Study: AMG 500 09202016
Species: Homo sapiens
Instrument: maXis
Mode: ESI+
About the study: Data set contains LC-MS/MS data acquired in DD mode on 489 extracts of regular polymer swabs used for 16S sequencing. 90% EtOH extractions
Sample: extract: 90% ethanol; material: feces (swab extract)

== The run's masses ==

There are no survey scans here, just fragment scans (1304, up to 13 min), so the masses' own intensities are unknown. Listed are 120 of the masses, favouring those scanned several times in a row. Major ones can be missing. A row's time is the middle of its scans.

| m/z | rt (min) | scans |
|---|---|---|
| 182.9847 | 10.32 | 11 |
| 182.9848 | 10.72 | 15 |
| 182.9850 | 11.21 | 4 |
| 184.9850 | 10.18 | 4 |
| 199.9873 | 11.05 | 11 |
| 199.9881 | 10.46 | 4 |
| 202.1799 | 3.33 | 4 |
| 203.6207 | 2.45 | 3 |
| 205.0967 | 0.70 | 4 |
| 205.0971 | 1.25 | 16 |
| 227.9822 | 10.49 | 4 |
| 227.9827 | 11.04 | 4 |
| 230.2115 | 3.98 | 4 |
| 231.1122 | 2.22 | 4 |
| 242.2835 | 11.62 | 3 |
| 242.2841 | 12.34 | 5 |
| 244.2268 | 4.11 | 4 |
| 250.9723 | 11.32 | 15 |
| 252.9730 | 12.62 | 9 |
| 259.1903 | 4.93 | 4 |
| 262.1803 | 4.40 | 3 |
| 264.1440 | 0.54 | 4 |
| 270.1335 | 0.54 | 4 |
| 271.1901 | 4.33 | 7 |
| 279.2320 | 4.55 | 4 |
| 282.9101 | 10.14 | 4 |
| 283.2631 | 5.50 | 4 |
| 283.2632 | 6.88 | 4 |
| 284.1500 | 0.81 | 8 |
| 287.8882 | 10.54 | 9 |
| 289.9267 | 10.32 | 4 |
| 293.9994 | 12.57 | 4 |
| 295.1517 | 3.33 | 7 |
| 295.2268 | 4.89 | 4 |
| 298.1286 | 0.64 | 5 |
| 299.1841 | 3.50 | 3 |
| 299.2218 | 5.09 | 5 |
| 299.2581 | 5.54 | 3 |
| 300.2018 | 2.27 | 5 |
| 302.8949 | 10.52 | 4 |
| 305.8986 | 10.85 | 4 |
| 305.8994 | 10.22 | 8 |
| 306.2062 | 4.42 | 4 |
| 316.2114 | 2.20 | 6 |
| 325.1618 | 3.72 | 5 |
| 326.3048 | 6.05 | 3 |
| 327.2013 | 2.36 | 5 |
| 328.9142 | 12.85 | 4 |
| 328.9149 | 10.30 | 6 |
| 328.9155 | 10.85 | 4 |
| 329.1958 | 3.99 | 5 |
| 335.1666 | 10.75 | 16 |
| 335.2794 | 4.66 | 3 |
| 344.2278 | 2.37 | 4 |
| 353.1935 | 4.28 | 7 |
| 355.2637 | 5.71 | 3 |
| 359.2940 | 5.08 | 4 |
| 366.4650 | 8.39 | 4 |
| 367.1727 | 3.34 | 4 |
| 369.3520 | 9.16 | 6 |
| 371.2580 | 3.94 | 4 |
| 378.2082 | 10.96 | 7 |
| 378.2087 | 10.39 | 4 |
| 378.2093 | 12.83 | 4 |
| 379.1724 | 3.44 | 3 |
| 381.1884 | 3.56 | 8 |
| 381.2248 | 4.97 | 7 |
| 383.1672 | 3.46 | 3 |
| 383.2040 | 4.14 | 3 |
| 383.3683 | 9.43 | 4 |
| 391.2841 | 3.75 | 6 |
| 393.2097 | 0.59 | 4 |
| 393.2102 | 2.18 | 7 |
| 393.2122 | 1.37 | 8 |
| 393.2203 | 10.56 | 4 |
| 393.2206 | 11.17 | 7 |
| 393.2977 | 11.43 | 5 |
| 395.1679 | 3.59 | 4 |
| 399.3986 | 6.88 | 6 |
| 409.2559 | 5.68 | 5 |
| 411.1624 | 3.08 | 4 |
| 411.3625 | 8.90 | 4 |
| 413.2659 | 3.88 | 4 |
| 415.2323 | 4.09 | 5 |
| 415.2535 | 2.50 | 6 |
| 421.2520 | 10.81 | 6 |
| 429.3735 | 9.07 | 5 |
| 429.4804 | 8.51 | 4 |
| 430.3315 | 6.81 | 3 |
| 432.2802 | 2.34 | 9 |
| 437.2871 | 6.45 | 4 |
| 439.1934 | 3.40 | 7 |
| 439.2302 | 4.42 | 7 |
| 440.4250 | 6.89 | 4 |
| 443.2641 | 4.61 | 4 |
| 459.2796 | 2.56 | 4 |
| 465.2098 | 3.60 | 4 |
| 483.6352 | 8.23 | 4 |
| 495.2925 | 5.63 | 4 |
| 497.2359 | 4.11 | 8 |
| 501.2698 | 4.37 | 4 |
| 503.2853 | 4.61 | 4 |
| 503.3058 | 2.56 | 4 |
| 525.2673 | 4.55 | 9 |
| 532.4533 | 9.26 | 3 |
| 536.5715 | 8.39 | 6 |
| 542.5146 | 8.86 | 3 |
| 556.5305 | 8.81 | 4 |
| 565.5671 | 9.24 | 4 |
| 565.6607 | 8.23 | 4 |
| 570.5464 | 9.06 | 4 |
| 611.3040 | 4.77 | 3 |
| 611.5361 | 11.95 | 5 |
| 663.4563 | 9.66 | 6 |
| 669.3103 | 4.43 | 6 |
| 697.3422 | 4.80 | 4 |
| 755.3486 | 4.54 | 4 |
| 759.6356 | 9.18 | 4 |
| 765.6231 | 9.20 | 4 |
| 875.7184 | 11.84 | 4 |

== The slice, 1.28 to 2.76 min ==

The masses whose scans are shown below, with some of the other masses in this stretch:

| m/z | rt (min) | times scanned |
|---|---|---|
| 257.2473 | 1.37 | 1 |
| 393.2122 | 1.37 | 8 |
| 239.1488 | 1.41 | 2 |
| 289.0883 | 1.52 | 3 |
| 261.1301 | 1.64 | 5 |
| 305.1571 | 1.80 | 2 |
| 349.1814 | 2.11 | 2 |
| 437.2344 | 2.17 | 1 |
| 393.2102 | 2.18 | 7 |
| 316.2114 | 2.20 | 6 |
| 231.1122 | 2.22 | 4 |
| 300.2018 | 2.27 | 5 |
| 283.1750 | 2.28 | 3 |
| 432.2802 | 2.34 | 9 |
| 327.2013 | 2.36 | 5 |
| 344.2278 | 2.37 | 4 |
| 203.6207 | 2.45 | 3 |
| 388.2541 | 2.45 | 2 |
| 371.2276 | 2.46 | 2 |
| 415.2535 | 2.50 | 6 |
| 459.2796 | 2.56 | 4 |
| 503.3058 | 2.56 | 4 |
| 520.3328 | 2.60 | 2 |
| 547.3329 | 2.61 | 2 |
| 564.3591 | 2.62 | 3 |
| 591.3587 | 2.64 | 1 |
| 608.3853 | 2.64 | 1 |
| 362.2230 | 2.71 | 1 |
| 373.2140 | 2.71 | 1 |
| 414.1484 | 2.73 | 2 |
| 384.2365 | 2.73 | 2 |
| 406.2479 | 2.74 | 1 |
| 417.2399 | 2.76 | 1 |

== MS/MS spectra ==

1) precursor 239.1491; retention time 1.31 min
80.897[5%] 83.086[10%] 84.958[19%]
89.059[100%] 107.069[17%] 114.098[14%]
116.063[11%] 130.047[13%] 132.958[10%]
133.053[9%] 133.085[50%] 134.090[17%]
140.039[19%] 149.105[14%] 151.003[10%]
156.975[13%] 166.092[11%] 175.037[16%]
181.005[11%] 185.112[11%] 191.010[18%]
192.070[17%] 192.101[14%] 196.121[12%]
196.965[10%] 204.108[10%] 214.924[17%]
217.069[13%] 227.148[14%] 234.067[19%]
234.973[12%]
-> By mass alone: 133.085 C6H13O3+, 107.069 C4H11O3+, 89.059 C4H9O2+.

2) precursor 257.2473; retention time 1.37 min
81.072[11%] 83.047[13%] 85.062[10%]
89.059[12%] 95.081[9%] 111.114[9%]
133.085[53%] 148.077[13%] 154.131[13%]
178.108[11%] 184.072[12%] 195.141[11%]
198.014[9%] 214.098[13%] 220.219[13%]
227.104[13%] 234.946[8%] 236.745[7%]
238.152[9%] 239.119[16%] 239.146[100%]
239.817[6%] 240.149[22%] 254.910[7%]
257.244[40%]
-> Ion formula probably C16H33O2+. This scan alone may not settle the call. Some main peaks are unassigned, so the spectrum may be mixed.

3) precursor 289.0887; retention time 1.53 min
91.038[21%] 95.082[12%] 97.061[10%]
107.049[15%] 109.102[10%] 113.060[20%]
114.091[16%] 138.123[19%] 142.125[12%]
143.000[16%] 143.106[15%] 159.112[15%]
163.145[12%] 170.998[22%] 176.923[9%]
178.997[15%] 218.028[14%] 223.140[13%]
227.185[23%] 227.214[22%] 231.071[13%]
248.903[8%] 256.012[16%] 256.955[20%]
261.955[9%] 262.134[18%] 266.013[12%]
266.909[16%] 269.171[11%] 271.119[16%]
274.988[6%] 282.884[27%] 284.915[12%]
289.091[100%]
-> By mass alone: 114.091 C6H12NO+, 107.049 C7H7O+, 91.038 C3H7O3+.

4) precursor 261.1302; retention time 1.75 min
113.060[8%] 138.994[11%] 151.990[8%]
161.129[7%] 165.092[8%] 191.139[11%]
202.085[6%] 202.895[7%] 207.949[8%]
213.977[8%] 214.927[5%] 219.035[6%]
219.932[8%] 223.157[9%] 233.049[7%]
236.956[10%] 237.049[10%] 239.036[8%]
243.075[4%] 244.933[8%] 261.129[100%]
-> Ion formula probably C10H22NaO6+. Another ion of the same compound would help confirm this.

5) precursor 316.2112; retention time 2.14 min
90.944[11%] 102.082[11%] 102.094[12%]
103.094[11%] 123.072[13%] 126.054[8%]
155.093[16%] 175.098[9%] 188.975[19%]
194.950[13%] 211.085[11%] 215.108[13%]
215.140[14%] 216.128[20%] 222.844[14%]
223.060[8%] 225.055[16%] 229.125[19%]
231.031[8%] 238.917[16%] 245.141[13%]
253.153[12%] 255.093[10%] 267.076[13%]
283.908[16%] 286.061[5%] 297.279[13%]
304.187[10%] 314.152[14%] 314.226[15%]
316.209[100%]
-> Ion formula probably C16H30NO5+. This scan alone may not settle the call. Some main peaks are unassigned, so the spectrum may be mixed.

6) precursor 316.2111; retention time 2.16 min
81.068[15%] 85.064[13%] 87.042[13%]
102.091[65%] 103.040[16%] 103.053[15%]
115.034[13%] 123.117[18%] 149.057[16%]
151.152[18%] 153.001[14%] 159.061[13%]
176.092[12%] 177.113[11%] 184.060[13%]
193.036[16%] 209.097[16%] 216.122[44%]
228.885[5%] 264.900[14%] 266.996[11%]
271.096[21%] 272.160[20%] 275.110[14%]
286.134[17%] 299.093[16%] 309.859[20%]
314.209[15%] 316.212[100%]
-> By mass alone: 103.053 C8H7+, 102.091 C5H12NO+.

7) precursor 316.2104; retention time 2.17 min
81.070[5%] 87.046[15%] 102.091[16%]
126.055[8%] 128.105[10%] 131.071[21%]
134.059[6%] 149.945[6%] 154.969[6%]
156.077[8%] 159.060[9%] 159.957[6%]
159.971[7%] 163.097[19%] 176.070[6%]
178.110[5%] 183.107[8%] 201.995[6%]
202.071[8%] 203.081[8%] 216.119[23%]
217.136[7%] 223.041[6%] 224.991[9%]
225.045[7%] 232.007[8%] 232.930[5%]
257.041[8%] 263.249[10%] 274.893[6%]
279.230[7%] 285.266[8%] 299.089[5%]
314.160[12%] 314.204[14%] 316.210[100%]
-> Ion formula probably C16H30NO5+. This scan alone may not settle the call.

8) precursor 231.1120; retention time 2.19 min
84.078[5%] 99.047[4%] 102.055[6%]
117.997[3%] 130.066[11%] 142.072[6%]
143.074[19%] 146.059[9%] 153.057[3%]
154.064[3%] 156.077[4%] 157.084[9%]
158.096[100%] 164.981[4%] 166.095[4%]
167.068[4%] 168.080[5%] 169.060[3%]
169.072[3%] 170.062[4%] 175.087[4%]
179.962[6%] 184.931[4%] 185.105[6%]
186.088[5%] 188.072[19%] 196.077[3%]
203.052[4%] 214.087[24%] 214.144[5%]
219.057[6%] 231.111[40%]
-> Tentatively Tetrahydroharman-3-carboxylic acid, CC1NC(C(=O)O)Cc2c1[nH]c1ccccc21 (C13H14N2O2, [M+H]+). Estimated probability 0.70. Likely class: Harmala alkaloids. This scan alone may not settle the call.
Assigned peaks: 102.055: C4H8NO2+ loss of C9H7N; 146.059: C9H8NO+ loss of C4H7NO; 158.096: C11H12N+ loss of C2H3NO2; 168.080: C12H10N+ loss of CH5NO2; 231.111: precursor
Chance of each structure for C13H14N2O2 [M+H]+: Tetrahydroharman-3-carboxylic acid, CC1NC(C(=O)O)Cc2c1[nH]c1ccccc21: 0.70; other: 0.30

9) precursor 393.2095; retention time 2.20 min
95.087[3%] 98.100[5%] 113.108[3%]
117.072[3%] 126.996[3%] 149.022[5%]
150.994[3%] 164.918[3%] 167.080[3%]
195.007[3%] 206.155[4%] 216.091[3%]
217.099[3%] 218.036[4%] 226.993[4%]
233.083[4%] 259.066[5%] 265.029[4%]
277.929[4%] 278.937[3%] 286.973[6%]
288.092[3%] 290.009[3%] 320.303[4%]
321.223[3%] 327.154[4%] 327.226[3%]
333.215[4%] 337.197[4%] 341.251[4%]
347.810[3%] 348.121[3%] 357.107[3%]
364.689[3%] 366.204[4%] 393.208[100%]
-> Ion formula probably C16H34NaO9+. Another ion of the same compound would help confirm this.

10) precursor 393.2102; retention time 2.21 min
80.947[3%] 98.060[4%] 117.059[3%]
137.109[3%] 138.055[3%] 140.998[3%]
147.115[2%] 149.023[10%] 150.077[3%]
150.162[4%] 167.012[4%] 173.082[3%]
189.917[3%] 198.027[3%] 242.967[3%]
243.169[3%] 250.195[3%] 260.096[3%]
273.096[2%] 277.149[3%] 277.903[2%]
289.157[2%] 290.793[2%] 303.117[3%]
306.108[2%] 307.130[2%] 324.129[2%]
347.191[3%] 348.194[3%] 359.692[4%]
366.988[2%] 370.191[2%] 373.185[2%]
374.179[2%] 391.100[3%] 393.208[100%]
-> By mass alone: 138.055 C7H8NO2+, 98.060 C5H8NO+.

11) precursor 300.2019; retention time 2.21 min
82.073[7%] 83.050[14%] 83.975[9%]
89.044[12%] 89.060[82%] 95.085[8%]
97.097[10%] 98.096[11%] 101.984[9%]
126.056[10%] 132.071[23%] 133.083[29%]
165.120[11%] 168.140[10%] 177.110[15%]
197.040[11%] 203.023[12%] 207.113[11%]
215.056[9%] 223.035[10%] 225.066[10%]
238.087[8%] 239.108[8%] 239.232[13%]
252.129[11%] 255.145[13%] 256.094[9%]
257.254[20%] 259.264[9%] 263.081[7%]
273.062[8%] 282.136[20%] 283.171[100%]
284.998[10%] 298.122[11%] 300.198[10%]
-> Ion formula probably C12H30NO7+. This scan alone may not settle the call.

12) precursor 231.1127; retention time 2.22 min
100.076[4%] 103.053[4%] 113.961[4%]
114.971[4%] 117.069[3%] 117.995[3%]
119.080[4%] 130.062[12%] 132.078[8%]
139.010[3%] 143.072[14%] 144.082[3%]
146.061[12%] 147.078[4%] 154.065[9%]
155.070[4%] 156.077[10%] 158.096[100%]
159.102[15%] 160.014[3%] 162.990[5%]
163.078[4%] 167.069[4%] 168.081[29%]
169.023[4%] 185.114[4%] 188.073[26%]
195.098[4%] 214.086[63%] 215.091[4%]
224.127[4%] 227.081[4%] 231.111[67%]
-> Likely Tetrahydroharman-3-carboxylic acid, CC1NC(C(=O)O)Cc2c1[nH]c1ccccc21 (C13H14N2O2, [M+H]+). This scan alone may not settle the call. Estimated probability 0.80.
Assigned peaks: 100.076: C5H10NO+ loss of C8H5NO; 103.053: C8H7+ loss of C5H8N2O2; 143.072: C10H9N+•; 154.065: C11H8N+ loss of C2H7NO2; 158.096: C11H12N+ loss of C2H3NO2; 168.081: C12H10N+ loss of CH5NO2; 214.086: C13H12NO2+ loss of NH3; 231.111: precursor
Chance of each structure for C13H14N2O2 [M+H]+: Tetrahydroharman-3-carboxylic acid, CC1NC(C(=O)O)Cc2c1[nH]c1ccccc21: 0.80; other: 0.20

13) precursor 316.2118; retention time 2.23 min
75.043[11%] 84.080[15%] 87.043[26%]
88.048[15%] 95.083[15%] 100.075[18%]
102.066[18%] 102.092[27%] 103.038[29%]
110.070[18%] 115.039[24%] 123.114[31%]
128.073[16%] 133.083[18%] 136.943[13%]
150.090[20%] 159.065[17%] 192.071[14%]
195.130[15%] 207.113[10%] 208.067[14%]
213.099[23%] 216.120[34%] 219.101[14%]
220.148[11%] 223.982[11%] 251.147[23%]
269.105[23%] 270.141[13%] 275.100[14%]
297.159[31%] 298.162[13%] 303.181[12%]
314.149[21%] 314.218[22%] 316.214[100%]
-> By mass alone: 159.065 C7H11O4+, 110.070 C5H8N3+, 103.038 C4H7O3+, 87.043 C4H7O2+, 84.080 C5H10N+.

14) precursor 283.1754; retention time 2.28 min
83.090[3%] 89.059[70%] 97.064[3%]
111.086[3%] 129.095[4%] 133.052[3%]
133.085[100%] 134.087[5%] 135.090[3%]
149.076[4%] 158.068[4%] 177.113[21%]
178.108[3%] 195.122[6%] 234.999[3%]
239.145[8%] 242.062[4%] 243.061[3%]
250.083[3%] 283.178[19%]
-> Tentatively Hexaethylene glycol, OCCOCCOCCOCCOCCOCCO (C12H26O7, [M+H]+). This scan alone may not settle the call. Estimated probability 0.54.
Assigned peaks: 89.059: C4H9O2+ loss of C8H18O5; 133.085: C6H13O3+ loss of C6H14O4; 195.122: C8H19O5+ loss of C4H8O2
Chance of each structure for C12H26O7 [M+H]+: Hexaethylene glycol, OCCOCCOCCOCCOCCOCCO: 0.54; other: 0.46

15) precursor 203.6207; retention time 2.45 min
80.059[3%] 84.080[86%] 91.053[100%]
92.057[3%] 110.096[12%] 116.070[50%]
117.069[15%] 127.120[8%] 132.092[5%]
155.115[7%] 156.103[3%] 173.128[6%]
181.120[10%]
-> No confident match or formula.

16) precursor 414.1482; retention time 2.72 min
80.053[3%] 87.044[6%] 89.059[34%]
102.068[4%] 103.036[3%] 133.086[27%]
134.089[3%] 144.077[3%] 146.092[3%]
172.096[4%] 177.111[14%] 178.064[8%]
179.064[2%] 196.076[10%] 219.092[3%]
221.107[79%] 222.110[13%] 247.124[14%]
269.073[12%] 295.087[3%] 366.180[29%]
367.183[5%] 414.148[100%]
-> By mass alone: 172.096 C8H14NO3+, 133.086 C6H13O3+, 89.059 C4H9O2+. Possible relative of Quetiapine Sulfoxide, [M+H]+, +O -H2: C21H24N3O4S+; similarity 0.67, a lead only.

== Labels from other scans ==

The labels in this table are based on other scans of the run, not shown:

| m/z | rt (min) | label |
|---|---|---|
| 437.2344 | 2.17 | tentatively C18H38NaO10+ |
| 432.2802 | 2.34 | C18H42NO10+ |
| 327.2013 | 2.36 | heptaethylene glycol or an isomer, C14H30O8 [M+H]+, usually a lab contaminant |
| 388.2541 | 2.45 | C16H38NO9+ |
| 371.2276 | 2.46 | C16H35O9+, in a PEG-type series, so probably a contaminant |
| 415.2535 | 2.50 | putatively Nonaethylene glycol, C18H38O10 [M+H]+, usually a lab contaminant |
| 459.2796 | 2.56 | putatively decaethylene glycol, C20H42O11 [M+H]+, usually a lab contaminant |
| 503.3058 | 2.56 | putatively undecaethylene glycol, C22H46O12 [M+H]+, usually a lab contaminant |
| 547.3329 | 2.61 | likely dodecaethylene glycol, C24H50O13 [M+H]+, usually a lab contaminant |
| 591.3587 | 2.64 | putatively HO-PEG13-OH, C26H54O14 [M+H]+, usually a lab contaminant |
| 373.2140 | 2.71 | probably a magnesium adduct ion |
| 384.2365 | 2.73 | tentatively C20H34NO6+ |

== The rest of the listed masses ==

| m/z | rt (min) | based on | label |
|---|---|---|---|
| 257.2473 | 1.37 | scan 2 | tentatively C16H33O2+ (the spectrum may be mixed) |
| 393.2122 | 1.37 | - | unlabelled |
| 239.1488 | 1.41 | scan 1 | unlabelled |
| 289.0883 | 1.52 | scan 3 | unlabelled |
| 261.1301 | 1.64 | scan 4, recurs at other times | tentatively C10H22NaO6+ (perhaps background, or a peak's tail) |
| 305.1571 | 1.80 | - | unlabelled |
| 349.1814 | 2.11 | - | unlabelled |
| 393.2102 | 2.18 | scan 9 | tentatively C16H34NaO9+ |
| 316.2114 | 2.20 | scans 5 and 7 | tentatively C16H30NO5+ (the spectrum may be mixed) |
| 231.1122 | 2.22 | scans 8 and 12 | likely Tetrahydroharman-3-carboxylic acid, C13H14N2O2 [M+H]+ |
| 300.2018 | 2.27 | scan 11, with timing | probably [M+NH4]+ of the molecule that gives 283.1750 (tentatively Hexaethylene glycol), usually a lab contaminant |
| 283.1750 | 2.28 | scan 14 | tentatively Hexaethylene glycol, C12H26O7 [M+H]+, usually a lab contaminant |
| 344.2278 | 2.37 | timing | probably [M+NH4]+ of the molecule that gives 327.2013 (heptaethylene glycol or an isomer), usually a lab contaminant |
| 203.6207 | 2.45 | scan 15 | unlabelled |
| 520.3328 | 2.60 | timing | probably [M+NH4]+ of the molecule that gives 503.3058 (putatively undecaethylene glycol), usually a lab contaminant |
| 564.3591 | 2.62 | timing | probably [M+NH4]+ of the molecule that gives 547.3329 (likely dodecaethylene glycol), usually a lab contaminant |
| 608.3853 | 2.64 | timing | probably [M+NH4]+ of the molecule that gives 591.3587 (putatively HO-PEG13-OH), usually a lab contaminant |
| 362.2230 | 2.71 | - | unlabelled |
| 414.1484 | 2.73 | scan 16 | unlabelled |
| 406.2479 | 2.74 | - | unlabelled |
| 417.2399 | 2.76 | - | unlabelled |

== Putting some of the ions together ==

- At 2.28 min, 2 masses probably come from one molecule, tentatively Hexaethylene glycol (C12H26O7), usually a lab contaminant: 283.1750 [M+H]+ and 300.2018 [M+NH4]+.
- At 2.36 min, 2 masses probably come from one molecule, heptaethylene glycol or an isomer (C14H30O8), usually a lab contaminant: 327.2013 [M+H]+ and 344.2278 [M+NH4]+.
- At 2.56 min, 2 masses probably come from one molecule, putatively undecaethylene glycol (C22H46O12), usually a lab contaminant: 503.3058 [M+H]+ and 520.3328 [M+NH4]+.
- At 2.61 min, 2 masses probably come from one molecule, likely dodecaethylene glycol (C24H50O13), usually a lab contaminant: 547.3329 [M+H]+ and 564.3591 [M+NH4]+.
- At 2.64 min, 2 masses probably come from one molecule, putatively HO-PEG13-OH (C26H54O14), usually a lab contaminant: 591.3587 [M+H]+ and 608.3853 [M+NH4]+.